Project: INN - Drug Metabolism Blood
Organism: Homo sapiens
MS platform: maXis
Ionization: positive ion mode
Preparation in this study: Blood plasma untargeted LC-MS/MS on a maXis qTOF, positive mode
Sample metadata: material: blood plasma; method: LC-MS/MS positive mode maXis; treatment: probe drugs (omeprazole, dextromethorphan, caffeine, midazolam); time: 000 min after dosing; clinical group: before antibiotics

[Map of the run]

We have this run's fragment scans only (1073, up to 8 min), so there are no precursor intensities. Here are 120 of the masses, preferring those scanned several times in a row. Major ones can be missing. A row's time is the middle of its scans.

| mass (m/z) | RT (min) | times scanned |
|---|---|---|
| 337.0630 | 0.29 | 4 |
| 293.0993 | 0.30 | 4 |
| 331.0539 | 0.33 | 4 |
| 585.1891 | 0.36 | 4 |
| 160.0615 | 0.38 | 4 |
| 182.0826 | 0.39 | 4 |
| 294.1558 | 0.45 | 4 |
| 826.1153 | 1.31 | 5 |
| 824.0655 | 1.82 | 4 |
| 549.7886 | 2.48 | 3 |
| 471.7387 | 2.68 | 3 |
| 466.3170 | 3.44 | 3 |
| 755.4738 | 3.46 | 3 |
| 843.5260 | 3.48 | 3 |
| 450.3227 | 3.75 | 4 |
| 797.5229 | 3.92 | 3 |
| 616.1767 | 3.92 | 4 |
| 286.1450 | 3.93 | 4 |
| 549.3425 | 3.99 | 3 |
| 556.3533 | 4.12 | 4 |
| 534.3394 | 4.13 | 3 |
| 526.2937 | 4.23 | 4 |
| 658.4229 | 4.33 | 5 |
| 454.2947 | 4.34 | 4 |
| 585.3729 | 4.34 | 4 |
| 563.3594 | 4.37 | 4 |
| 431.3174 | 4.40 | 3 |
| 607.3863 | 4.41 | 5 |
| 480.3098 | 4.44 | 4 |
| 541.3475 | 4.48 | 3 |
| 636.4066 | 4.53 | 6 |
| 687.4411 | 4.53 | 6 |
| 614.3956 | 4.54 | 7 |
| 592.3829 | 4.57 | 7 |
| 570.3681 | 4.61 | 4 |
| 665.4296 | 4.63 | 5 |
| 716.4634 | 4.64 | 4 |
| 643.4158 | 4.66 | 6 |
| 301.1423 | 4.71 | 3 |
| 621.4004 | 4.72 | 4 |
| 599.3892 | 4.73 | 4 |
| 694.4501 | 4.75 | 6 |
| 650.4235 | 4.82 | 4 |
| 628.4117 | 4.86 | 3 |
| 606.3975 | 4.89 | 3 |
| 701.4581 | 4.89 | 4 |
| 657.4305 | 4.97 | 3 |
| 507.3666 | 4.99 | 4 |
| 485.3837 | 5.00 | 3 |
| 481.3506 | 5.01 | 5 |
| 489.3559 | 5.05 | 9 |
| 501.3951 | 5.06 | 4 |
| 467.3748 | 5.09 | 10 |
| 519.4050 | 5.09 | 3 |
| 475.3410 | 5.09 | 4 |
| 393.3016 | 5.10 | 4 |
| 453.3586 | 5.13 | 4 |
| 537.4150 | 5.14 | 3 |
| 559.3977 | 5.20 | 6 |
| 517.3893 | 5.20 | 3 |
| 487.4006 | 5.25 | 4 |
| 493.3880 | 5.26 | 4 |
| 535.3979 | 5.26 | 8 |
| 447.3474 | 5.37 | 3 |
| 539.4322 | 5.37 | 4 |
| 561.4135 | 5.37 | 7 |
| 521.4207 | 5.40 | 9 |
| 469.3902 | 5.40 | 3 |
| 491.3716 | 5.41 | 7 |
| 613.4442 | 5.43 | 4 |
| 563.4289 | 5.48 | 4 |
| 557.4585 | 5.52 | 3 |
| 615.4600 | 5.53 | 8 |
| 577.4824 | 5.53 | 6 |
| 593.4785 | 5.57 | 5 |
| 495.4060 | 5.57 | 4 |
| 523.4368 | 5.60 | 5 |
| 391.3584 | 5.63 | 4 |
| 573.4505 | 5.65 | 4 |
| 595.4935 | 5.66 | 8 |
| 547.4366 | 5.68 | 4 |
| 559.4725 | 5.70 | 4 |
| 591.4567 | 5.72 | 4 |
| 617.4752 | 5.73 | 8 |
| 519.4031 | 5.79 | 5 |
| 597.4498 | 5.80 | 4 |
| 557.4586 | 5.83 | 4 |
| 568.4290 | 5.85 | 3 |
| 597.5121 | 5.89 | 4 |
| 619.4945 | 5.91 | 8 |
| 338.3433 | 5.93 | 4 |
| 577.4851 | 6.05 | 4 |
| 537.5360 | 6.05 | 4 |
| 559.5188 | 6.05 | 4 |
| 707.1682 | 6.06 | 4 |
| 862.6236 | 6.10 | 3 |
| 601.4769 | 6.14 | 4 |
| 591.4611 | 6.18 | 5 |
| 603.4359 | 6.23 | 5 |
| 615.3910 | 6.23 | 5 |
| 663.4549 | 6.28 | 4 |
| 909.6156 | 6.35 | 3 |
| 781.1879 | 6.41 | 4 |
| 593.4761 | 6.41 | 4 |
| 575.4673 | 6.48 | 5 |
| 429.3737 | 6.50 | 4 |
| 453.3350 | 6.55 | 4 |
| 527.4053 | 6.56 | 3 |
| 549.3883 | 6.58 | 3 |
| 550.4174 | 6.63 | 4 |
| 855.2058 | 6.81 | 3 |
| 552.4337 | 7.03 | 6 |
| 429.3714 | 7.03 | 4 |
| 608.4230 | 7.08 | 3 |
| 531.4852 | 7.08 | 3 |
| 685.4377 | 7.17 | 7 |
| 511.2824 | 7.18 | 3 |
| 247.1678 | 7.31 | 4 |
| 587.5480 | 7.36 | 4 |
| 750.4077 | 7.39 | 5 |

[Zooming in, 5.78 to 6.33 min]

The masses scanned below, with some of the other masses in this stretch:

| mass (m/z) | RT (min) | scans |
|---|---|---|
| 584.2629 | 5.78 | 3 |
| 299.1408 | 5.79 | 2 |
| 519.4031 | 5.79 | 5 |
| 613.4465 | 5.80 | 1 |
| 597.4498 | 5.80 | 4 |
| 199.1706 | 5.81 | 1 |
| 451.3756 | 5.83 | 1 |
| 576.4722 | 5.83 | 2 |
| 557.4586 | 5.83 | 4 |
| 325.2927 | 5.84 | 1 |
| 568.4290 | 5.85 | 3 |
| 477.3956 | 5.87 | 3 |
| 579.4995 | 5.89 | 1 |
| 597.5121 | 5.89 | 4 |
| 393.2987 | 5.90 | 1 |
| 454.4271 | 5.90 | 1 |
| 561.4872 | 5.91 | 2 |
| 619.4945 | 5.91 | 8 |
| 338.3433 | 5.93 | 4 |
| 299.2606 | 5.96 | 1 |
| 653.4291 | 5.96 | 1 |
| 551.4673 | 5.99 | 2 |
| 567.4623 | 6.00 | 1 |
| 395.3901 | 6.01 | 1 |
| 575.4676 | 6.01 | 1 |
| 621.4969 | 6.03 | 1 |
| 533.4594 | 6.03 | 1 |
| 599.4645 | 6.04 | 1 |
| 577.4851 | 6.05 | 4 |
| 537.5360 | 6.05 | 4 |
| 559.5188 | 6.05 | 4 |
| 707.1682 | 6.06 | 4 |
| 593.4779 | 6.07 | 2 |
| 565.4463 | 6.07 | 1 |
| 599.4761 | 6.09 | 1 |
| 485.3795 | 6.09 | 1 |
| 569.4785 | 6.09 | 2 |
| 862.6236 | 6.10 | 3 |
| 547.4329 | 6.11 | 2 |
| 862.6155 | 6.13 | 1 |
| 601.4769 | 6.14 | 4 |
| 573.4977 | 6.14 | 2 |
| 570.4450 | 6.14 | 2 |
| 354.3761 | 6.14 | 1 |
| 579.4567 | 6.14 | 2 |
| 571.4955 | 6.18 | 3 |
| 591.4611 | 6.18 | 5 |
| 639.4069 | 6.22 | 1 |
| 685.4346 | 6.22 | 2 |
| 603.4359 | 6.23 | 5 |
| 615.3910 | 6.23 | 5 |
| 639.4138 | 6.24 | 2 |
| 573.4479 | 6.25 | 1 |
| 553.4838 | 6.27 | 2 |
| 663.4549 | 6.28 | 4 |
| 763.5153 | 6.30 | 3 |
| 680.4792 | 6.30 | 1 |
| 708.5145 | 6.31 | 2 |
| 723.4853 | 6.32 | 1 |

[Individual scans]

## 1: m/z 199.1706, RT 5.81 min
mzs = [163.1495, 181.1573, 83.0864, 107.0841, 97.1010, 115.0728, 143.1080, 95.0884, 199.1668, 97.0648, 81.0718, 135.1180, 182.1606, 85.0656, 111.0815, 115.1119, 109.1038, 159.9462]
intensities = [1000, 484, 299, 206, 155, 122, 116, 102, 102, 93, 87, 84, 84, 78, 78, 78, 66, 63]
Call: Ion formula C12H23O2+; adduct and structure open. Estimated probability 1.00.
Annotated peaks:
  81.0718: C6H9+ (C6H14O2 lost)
  83.0864: C6H11+ (C6H12O2 lost)
  85.0656: C5H9O+ (C7H14O lost)
  97.0648: C6H9O+ (C6H14O lost)
  97.1010: C7H13+ (C5H10O2 lost)
  107.0841: C8H11+
  111.0815: C7H11O+ (C5H12O lost)
  115.1119: C7H15O+ (C5H8O lost)
  135.1180: C10H15+
  143.1080: C8H15O2+ (C4H8 lost)
  163.1495: C12H19+ (2 H2O lost)
  181.1573: C12H21O+ (H2O lost)

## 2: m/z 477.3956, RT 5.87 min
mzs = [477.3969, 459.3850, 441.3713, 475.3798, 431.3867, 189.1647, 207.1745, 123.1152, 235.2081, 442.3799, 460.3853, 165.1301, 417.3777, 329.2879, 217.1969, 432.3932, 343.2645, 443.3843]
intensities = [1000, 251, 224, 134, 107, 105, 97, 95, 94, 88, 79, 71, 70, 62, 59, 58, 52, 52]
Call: Ion formula C30H53O4+; adduct and structure open. Estimated probability 0.95.
Annotated peaks:
  123.1152: C9H15+
  189.1647: C14H21+
  207.1745: C14H23O+
  217.1969: C16H25+
  235.2081: C16H27O+
  329.2879: C23H37O+ (C7H16O3 lost)
  417.3777: C28H49O2+ (C2H4O2 lost)
  431.3867: C29H51O2+ (CH2O2 lost)
  441.3713: C30H49O2+ (2 H2O lost)
  459.3850: C30H51O3+ (H2O lost)
  477.3969: C30H53O4+ (precursor)

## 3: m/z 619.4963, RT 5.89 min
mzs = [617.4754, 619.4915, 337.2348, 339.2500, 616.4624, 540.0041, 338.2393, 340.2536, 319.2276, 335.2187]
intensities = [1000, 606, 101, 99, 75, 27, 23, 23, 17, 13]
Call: Ion formula probably C36H68NaO6+. Another ion of the same compound would help confirm this.

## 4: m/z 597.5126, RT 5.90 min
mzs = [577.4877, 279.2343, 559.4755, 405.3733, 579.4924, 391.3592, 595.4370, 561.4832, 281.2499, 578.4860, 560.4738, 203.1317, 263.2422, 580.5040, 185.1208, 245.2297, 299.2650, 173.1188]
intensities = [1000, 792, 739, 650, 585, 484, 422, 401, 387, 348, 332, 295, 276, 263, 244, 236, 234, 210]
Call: Ion formula probably C36H69O6+. This scan alone may not settle the call. Estimated probability 0.76.
Annotated peaks:
  173.1188: C9H17O3+
  279.2343: C18H31O2+
  281.2499: C18H33O2+
  391.3592: C26H47O2+
  405.3733: C27H49O2+ (C9H20O4 lost)
  561.4832: C36H65O4+ (2 H2O lost)
  579.4924: C36H67O5+ (H2O lost)

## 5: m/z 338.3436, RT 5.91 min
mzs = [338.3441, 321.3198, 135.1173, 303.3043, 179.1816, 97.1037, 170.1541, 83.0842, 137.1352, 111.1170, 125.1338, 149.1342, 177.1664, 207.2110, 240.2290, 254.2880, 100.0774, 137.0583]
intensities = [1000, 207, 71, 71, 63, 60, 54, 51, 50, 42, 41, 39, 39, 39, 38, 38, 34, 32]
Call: Ion formula C22H44NO+; adduct and structure open. Estimated probability 0.98.
Annotated peaks:
  83.0842: C6H11+
  100.0774: C5H10NO+
  111.1170: C8H15+
  125.1338: C9H17+
  135.1173: C10H15+
  149.1342: C11H17+
  170.1541: C10H20NO+ (C12H24 lost)
  179.1816: C13H23+ (C9H21NO lost)
  207.2110: C15H27+ (C7H17NO lost)
  303.3043: C22H39+ (H2O + NH3 lost)
  338.3441: C22H44NO+ (precursor)

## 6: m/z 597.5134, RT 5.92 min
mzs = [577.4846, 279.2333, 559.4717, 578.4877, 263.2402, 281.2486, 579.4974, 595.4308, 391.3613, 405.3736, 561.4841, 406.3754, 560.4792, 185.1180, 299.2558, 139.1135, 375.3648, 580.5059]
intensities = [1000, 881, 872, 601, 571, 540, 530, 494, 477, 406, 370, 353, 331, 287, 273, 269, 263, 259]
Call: Ion formula C36H69O6+; adduct and structure open. This scan alone may not settle the call. Estimated probability 0.91.
Annotated peaks:
  139.1135: C9H15O+
  185.1180: C10H17O3+
  279.2333: C18H31O2+
  281.2486: C18H33O2+
  299.2558: C18H35O3+
  375.3648: C26H47O+
  391.3613: C26H47O2+
  405.3736: C27H49O2+ (C9H20O4 lost)
  561.4841: C36H65O4+ (2 H2O lost)
  579.4974: C36H67O5+ (H2O lost)

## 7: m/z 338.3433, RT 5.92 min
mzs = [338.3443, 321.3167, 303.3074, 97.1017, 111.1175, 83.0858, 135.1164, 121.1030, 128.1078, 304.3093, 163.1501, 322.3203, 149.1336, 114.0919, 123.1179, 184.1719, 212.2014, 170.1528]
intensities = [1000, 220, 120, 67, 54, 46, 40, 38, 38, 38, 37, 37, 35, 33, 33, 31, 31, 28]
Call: C22H44NO+; most likely C22H43NO as [M+H]+. No structure assigned. Estimated probability 1.00.
Annotated peaks:
  83.0858: C6H11+
  97.1017: C7H13+
  111.1175: C8H15+
  114.0919: C6H12NO+
  121.1030: C9H13+
  123.1179: C9H15+
  128.1078: C7H14NO+
  135.1164: C10H15+
  149.1336: C11H17+
  170.1528: C10H20NO+ (C12H24 lost)
  212.2014: C13H26NO+ (C9H18 lost)
  303.3074: C22H39+ (H2O + NH3 lost)
  321.3167: C22H41O+ (NH3 lost)
  338.3443: C22H44NO+ (precursor)

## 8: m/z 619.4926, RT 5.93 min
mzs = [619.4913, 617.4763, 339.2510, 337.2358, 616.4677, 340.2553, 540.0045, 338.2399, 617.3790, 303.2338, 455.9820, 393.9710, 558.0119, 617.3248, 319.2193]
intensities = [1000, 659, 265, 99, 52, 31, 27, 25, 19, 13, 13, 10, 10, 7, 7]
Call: Ion formula probably C36H68NaO6+. Another ion of the same compound would help confirm this.

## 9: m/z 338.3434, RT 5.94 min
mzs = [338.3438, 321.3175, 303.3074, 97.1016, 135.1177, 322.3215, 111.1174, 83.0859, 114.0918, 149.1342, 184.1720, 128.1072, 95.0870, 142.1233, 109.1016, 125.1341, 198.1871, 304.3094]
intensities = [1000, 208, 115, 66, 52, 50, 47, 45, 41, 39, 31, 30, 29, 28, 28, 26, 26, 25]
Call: Likely the lipid FA 22:1 amide (C22H43NO, [M+H]+). Estimated probability 0.77.
Annotated peaks:
  83.0859: C6H11+
  95.0870: C7H11+
  97.1016: C7H13+
  109.1016: C8H13+
  111.1174: C8H15+
  114.0918: C6H12NO+
  125.1341: C9H17+
  128.1072: C7H14NO+
  135.1177: C10H15+
  142.1233: C8H16NO+ (C14H28 lost)
  149.1342: C11H17+
  198.1871: C12H24NO+ (C10H20 lost)
  303.3074: C22H39+ (H2O + NH3 lost)
  321.3175: C22H41O+ (NH3 lost)
  338.3438: C22H44NO+ (precursor)

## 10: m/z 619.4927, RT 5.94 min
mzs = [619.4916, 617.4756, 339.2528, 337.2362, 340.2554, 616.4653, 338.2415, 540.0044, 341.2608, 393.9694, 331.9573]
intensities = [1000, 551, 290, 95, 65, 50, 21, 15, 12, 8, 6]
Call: Ion formula probably C36H68NaO6+. Another ion of the same compound would help confirm this.

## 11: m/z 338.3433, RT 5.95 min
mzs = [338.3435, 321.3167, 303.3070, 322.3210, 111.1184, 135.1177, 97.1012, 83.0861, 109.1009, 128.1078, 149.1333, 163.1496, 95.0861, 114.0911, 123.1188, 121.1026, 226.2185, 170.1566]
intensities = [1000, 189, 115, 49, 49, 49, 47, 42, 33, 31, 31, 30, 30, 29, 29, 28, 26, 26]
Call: [M+H]+ of FA 22:1 amide, C22H43NO. Estimated probability 0.96.
Annotated peaks:
  83.0861: C6H11+
  95.0861: C7H11+
  97.1012: C7H13+
  109.1009: C8H13+
  111.1184: C8H15+
  114.0911: C6H12NO+
  121.1026: C9H13+
  123.1188: C9H15+
  128.1078: C7H14NO+
  135.1177: C10H15+
  149.1333: C11H17+
  163.1496: C12H19+
  226.2185: C14H28NO+ (C8H16 lost)
  303.3070: C22H39+ (H2O + NH3 lost)
  321.3167: C22H41O+ (NH3 lost)
  338.3435: C22H44NO+ (precursor)

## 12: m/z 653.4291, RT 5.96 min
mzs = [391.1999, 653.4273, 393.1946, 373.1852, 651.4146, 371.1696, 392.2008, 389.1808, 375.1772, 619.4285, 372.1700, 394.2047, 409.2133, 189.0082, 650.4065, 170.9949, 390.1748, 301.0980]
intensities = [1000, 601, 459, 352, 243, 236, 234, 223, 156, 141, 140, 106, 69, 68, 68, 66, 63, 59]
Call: Tentative formulas, best first: C37H57N4O6+, score 0.21.

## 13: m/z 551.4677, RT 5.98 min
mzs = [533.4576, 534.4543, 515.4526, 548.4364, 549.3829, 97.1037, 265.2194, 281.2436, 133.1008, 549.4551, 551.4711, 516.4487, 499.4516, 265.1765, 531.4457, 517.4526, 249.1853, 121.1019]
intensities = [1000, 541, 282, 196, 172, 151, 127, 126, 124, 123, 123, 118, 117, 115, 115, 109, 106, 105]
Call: Ion formula probably C34H63O5+. This scan alone may not settle the call.

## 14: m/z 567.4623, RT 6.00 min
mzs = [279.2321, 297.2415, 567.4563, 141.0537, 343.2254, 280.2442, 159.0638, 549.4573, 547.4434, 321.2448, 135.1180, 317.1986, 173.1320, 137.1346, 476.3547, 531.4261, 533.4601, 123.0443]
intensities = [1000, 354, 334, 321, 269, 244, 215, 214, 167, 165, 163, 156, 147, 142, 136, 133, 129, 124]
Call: Ion formula probably C34H63O6+. Estimated probability 0.80.
Annotated peaks:
  123.0443: C7H7O2+
  135.1180: C10H15+
  141.0537: C7H9O3+
  159.0638: C7H11O4+
  173.1320: C13H17+
  279.2321: C18H31O2+
  297.2415: C18H33O3+
  317.1986: C16H29O6+
  321.2448: C20H33O3+
  549.4573: C34H61O5+ (H2O lost)
  567.4563: C34H63O6+ (precursor)

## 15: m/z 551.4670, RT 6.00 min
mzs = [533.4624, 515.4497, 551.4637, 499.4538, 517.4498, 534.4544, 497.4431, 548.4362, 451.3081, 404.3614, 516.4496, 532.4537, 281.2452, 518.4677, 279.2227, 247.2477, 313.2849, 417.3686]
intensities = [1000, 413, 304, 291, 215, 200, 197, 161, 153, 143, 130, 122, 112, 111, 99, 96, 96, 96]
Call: Ion formula probably C34H63O5+. This scan alone may not settle the call. Estimated probability 0.75.
Annotated peaks:
  281.2452: C18H33O2+
  417.3686: C28H49O2+ (C6H14O3 lost)
  515.4497: C34H59O3+ (2 H2O lost)
  533.4624: C34H61O4+ (H2O lost)
  551.4637: C34H63O5+ (precursor)

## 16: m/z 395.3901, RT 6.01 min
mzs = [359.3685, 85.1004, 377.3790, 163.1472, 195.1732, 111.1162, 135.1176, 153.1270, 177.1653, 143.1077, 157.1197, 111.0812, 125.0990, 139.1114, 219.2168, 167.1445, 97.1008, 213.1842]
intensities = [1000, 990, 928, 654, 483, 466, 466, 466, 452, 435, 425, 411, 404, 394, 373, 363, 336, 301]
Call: Ion formula probably C26H51O2+. This scan alone may not settle the call. Estimated probability 0.84.
Annotated peaks:
  85.1004: C6H13+
  97.1008: C7H13+
  111.0812: C7H11O+
  111.1162: C8H15+
  135.1176: C10H15+
  139.1114: C9H15O+
  143.1077: C8H15O2+
  153.1270: C10H17O+
  163.1472: C12H19+
  167.1445: C11H19O+
  177.1653: C13H21+
  195.1732: C13H23O+
  213.1842: C13H25O2+ (C13H26 lost)
  359.3685: C26H47+ (2 H2O lost)
  377.3790: C26H49O+ (H2O lost)

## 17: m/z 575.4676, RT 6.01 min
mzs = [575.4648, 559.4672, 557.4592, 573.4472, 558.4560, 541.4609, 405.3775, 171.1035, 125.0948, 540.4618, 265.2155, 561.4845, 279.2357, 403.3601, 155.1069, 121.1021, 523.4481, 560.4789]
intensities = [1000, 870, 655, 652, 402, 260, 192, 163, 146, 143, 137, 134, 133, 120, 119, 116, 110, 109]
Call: Ion formula probably C36H63O5+.

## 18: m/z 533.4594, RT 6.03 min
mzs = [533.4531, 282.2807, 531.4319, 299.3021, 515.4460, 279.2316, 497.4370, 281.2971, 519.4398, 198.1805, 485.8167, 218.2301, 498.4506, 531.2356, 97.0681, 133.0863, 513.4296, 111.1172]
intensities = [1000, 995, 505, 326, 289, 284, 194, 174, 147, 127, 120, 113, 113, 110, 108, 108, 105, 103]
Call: Precursor loses H2O to 515.4460, 2 H2O to 497.4370. Low-mass fragments fit 111.1172 C8H15+.

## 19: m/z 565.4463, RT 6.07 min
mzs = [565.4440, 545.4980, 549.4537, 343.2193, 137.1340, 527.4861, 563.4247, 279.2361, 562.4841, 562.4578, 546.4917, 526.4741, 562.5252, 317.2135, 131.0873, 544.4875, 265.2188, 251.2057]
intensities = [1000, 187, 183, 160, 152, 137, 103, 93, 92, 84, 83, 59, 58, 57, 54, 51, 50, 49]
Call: Low-mass fragments fit 137.1340 C10H17+.

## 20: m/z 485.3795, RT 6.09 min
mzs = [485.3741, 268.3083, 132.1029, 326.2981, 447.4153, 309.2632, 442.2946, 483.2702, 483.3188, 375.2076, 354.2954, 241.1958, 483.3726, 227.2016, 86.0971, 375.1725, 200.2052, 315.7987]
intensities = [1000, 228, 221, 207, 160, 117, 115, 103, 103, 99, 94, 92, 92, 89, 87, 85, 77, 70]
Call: Low-mass fragments fit 86.0971 C5H12N+.

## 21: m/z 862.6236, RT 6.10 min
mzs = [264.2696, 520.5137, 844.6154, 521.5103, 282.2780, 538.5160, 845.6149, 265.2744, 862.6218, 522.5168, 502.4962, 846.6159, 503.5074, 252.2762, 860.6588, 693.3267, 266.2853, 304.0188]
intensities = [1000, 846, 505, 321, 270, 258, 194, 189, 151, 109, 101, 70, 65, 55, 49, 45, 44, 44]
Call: [M+H]+ of C46H87NO13. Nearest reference: Hex2Cer 18:1;O2/16:0; the fit is partial.
Annotated peaks:
  264.2696: C18H34N+
  282.2780: C18H36NO+
  502.4962: C34H64NO+
  520.5137: C34H66NO2+
  538.5160: C34H68NO3+
  844.6154: C46H86NO12+ (H2O lost)
  862.6218: C46H88NO13+ (precursor)

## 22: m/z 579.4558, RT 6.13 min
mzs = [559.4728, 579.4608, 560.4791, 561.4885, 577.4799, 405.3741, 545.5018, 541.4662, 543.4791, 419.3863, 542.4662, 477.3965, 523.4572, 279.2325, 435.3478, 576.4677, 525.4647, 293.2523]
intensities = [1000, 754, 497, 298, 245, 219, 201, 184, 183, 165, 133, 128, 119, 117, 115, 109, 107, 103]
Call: Precursor loses HCl to 543.4791.

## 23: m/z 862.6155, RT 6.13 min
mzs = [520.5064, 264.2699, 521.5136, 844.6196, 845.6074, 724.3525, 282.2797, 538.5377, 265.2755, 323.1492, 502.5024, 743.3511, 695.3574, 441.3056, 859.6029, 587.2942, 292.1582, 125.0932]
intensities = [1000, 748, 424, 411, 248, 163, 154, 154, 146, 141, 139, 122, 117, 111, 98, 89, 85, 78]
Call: C46H88NO13+; most likely C46H87NO13 as [M+H]+. No structure assigned. This scan alone may not settle the call. Estimated probability 0.92.
Annotated peaks:
  264.2699: C18H34N+
  282.2797: C18H36NO+
  323.1492: C17H23O6+
  441.3056: C21H45O9+
  502.5024: C34H64NO+
  520.5064: C34H66NO2+
  844.6196: C46H86NO12+ (H2O lost)
  845.6074: C46H85O13+ (NH3 lost)

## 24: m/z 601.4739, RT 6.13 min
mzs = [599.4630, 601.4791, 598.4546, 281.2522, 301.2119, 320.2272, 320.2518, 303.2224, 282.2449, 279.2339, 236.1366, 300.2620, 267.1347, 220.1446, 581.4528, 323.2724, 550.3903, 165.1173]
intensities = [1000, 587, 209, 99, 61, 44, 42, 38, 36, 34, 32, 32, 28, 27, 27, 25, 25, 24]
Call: Ion formula probably C36H66NaO5+. Another ion of the same compound would help confirm this.

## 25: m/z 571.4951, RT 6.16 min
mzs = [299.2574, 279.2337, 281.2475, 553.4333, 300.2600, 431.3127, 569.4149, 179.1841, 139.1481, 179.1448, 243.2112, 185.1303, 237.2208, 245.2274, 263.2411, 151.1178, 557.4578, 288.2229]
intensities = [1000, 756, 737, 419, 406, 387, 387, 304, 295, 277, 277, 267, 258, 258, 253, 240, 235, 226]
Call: Low-mass fragments fit 139.1481 C10H19+.

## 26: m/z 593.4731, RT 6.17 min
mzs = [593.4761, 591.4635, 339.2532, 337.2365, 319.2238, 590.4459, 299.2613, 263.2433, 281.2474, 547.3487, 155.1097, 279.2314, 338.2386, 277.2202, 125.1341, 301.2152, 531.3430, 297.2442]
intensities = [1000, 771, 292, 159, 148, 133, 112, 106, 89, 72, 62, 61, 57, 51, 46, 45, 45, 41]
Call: Ion formula probably C36H63O6+. The selected precursor is its M+2 isotope peak. Estimated probability 0.62.

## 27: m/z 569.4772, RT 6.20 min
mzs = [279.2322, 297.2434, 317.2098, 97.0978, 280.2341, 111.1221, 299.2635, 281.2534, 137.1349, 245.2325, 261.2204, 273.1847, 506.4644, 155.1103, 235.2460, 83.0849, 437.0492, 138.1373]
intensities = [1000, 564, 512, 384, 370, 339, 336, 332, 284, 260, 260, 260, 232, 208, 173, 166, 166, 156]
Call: Ion formula probably C34H65O6+. Some main peaks are unassigned, so the spectrum may be mixed.

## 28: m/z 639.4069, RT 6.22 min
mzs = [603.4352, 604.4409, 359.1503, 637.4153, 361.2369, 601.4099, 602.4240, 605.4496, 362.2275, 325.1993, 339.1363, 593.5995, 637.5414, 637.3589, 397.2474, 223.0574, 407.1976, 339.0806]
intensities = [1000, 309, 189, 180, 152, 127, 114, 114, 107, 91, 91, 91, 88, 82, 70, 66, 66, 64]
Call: Precursor loses HCl to 603.4352.

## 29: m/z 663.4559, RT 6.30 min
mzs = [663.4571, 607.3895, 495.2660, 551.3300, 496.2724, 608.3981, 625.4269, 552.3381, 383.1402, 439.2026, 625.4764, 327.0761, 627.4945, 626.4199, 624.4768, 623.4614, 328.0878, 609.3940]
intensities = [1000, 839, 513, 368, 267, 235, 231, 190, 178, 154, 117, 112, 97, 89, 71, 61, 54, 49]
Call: C42H63O4P, [M+H]+: Tris(2,4-di-tert-butylphenyl)phosphate or an isomer (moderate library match). CC(C)(C)c1ccc(OP(=O)(Oc2ccc(C(C)(C)C)cc2C(C)(C)C)Oc2ccc(C(C)(C)C)cc2C(C)(C)C)c(C(C)(C)C)c1.
Annotated peaks:
  327.0761: C18H16O4P+
  383.1402: C22H24O4P+
  439.2026: C26H32O4P+
  495.2660: C30H40O4P+ (C12H24 lost)
  551.3300: C34H48O4P+ (C8H16 lost)
  607.3895: C38H56O4P+ (C4H8 lost)
  663.4571: C42H64O4P+ (precursor)

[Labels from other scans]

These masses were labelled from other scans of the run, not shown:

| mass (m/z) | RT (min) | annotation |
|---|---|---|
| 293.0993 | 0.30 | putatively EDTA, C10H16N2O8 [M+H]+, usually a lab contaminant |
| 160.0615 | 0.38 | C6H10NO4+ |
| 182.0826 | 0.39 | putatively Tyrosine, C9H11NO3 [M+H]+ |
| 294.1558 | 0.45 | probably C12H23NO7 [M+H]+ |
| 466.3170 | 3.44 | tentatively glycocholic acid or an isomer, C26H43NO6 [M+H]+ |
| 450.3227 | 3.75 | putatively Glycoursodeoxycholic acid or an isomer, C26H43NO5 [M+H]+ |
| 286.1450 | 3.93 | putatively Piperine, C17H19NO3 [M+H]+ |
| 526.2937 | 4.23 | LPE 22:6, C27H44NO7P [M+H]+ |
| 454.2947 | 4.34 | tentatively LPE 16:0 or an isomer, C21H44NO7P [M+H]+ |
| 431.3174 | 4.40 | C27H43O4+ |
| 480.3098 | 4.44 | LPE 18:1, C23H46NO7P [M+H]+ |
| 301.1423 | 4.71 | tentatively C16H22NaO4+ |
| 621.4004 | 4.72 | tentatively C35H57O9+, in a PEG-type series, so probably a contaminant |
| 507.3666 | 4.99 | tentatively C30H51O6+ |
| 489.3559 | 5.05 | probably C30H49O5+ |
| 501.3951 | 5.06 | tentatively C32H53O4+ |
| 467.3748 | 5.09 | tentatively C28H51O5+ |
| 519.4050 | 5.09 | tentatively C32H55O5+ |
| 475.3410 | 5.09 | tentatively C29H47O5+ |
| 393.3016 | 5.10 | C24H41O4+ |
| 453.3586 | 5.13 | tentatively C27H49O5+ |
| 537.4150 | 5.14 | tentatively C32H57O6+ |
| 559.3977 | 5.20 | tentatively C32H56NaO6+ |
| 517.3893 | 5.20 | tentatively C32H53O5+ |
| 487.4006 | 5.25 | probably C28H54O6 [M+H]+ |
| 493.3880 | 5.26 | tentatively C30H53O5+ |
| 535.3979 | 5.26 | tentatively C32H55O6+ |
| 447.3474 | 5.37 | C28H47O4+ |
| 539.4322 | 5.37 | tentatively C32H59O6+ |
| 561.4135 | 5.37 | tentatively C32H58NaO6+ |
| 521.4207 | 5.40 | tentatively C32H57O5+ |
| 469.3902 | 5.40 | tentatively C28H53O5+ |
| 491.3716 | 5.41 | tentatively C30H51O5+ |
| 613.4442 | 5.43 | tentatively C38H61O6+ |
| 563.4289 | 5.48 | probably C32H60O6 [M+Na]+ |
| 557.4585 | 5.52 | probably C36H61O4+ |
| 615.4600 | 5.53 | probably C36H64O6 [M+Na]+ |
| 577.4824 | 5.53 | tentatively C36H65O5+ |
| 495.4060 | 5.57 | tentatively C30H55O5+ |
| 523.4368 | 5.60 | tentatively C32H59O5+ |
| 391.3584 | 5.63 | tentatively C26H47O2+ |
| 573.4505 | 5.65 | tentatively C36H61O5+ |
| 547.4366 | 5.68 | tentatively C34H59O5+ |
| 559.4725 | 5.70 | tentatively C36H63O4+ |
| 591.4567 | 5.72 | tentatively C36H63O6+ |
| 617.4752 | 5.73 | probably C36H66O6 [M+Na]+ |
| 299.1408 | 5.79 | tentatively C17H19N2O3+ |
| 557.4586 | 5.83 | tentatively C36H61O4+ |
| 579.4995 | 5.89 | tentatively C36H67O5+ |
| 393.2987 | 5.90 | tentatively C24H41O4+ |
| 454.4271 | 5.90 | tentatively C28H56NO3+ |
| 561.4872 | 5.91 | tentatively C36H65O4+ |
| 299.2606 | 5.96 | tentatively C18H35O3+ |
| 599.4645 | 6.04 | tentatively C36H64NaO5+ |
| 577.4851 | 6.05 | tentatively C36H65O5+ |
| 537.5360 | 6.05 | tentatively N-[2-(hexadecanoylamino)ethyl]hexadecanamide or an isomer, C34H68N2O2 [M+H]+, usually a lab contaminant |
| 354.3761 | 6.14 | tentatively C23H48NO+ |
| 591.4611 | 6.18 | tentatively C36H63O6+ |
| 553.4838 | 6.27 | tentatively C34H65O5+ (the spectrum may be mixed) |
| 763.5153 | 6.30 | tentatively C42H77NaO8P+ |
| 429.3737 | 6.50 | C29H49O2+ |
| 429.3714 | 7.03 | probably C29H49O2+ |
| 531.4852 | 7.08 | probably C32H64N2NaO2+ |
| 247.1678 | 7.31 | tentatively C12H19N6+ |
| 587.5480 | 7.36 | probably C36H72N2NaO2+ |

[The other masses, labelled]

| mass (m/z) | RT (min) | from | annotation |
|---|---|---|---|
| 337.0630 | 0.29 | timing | probably [M+2Na-H]+ of the molecule that gives 293.0993 (putatively EDTA), usually a lab contaminant |
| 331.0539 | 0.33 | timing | probably [M+K]+ of the molecule that gives 293.0993 (putatively EDTA), usually a lab contaminant |
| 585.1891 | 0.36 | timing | probably [2M+H]+ of the molecule that gives 293.0993 (putatively EDTA), usually a lab contaminant |
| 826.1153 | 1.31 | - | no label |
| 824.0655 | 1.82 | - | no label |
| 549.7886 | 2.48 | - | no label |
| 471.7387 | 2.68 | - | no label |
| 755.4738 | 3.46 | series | likely an ethoxylated polymer, one of a series with steps of C2H4O |
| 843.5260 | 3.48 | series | likely an ethoxylated polymer, one of a series with steps of C2H4O |
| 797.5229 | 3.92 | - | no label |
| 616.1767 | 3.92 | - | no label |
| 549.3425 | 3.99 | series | likely an ethoxylated polymer, one of a series with steps of C2H4O |
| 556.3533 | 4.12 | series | likely an ethoxylated polymer, one of a series with steps of C2H4O |
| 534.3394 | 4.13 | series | likely an ethoxylated polymer, one of a series with steps of C2H4O |
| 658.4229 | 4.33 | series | likely an ethoxylated polymer, one of a series with steps of C2H4O |
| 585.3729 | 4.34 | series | likely an ethoxylated polymer, one of a series with steps of C2H4O |
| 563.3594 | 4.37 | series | likely an ethoxylated polymer, one of a series with steps of C2H4O |
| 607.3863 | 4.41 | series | likely an ethoxylated polymer, one of a series with steps of C2H4O |
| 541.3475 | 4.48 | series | likely an ethoxylated polymer, one of a series with steps of C2H4O |
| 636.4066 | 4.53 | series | likely an ethoxylated polymer, one of a series with steps of C2H4O |
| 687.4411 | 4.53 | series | likely an ethoxylated polymer, one of a series with steps of C2H4O |
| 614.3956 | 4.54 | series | likely an ethoxylated polymer, one of a series with steps of C2H4O |
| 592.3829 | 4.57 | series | likely an ethoxylated polymer, one of a series with steps of C2H4O |
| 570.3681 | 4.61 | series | likely an ethoxylated polymer, one of a series with steps of C2H4O |
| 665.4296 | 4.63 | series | likely an ethoxylated polymer, one of a series with steps of C2H4O |
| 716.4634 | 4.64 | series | likely an ethoxylated polymer, one of a series with steps of C2H4O |
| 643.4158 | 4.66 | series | likely an ethoxylated polymer, one of a series with steps of C2H4O |
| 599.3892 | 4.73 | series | likely an ethoxylated polymer, one of a series with steps of C2H4O |
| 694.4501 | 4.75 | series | likely an ethoxylated polymer, one of a series with steps of C2H4O |
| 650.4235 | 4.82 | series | likely an ethoxylated polymer, one of a series with steps of C2H4O |
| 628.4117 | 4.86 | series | likely an ethoxylated polymer, one of a series with steps of C2H4O |
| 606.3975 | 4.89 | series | likely an ethoxylated polymer, one of a series with steps of C2H4O |
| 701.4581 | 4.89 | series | likely an ethoxylated polymer, one of a series with steps of C2H4O |
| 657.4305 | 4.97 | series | likely an ethoxylated polymer, one of a series with steps of C2H4O |
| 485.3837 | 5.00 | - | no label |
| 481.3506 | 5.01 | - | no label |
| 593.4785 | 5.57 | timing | probably [M+H]+ of the molecule that gives 615.4600 (C36H64O6) |
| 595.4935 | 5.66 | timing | probably [M+H]+ of the molecule that gives 617.4752 (C36H66O6) |
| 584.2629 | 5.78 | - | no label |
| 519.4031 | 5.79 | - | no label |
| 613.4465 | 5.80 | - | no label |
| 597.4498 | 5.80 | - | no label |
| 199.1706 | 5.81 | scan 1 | C12H23O2+ |
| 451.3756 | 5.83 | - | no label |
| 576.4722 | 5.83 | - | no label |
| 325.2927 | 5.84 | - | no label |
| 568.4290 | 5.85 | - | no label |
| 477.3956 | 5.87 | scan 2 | C30H53O4+ |
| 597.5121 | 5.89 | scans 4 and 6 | tentatively C36H69O6+ |
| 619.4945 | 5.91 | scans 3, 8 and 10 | tentatively C36H68NaO6+ |
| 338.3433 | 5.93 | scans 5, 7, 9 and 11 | likely FA 22:1 amide, C22H43NO [M+H]+, usually a lab contaminant |
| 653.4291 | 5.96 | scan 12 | no label |
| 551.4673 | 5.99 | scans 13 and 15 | tentatively C34H63O5+ |
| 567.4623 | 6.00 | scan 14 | tentatively C34H63O6+ |
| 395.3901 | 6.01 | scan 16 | tentatively C26H51O2+ |
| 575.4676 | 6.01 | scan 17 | tentatively C36H63O5+ |
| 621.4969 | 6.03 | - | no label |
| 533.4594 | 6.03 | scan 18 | no label |
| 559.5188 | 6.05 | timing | probably [M+Na]+ of the molecule that gives 537.5360 (tentatively N-[2-(hexadecanoylamino)ethyl]hexadecanamide or an isomer), usually a lab contaminant |
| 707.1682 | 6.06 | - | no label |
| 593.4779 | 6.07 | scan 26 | perhaps an isotope peak of C36H63O6+ |
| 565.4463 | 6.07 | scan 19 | no label |
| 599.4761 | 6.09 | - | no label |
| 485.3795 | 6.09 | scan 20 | no label |
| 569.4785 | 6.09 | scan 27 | tentatively C34H65O6+ (the spectrum may be mixed) |
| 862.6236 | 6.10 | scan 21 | tentatively Hex2Cer 18:1;O2/16:0 or an isomer, C46H87NO13 [M+H]+ |
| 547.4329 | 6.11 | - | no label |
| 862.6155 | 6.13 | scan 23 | probably C46H87NO13 [M+H]+ |
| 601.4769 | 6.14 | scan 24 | tentatively C36H66NaO5+ |
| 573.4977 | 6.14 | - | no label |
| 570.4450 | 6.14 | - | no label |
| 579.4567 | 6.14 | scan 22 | no label |
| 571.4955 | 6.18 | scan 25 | no label |
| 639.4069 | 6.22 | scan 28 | no label |
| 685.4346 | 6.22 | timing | probably [M+Na]+ of the molecule that gives 663.4549 (tentatively Tris(2,4-di-tert-butylphenyl)phosphate or an isomer), usually a lab contaminant |
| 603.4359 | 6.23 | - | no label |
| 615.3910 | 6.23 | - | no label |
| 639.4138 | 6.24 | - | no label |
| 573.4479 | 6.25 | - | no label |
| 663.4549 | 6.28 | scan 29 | tentatively Tris(2,4-di-tert-butylphenyl)phosphate or an isomer, C42H63O4P [M+H]+, usually a lab contaminant |
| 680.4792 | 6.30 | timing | probably [M+NH4]+ of the molecule that gives 663.4549 (tentatively Tris(2,4-di-tert-butylphenyl)phosphate or an isomer), usually a lab contaminant |
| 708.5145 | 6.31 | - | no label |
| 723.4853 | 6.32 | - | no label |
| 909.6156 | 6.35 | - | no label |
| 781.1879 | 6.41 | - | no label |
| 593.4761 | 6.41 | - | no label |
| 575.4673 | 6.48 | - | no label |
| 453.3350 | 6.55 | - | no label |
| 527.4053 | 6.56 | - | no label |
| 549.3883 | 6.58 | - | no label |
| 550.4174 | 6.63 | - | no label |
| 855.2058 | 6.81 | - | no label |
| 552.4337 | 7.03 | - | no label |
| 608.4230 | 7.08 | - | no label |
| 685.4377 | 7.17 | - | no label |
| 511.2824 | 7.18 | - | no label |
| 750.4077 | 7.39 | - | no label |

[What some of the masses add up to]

- At 0.30 min, 4 masses probably come from one molecule, putatively EDTA (C10H16N2O8), usually a lab contaminant: 293.0993 [M+H]+, 331.0539 [M+K]+, 337.0630 [M+2Na-H]+ and 585.1891 [2M+H]+.
- At 5.53 min, 2 masses probably come from one molecule, C36H64O6: 615.4600 [M+Na]+ and 593.4785 [M+H]+.
- At 5.73 min, 2 masses probably come from one molecule, C36H66O6: 617.4752 [M+Na]+ and 595.4935 [M+H]+.
- At 6.05 min, 2 masses probably come from one molecule, tentatively N-[2-(hexadecanoylamino)ethyl]hexadecanamide or an isomer (C34H68N2O2), usually a lab contaminant: 537.5360 [M+H]+ and 559.5188 [M+Na]+.
- At 6.28 min, 3 masses probably come from one molecule, tentatively Tris(2,4-di-tert-butylphenyl)phosphate or an isomer (C42H63O4P), usually a lab contaminant: 663.4549 [M+H]+, 685.4346 [M+Na]+ and 680.4792 [M+NH4]+.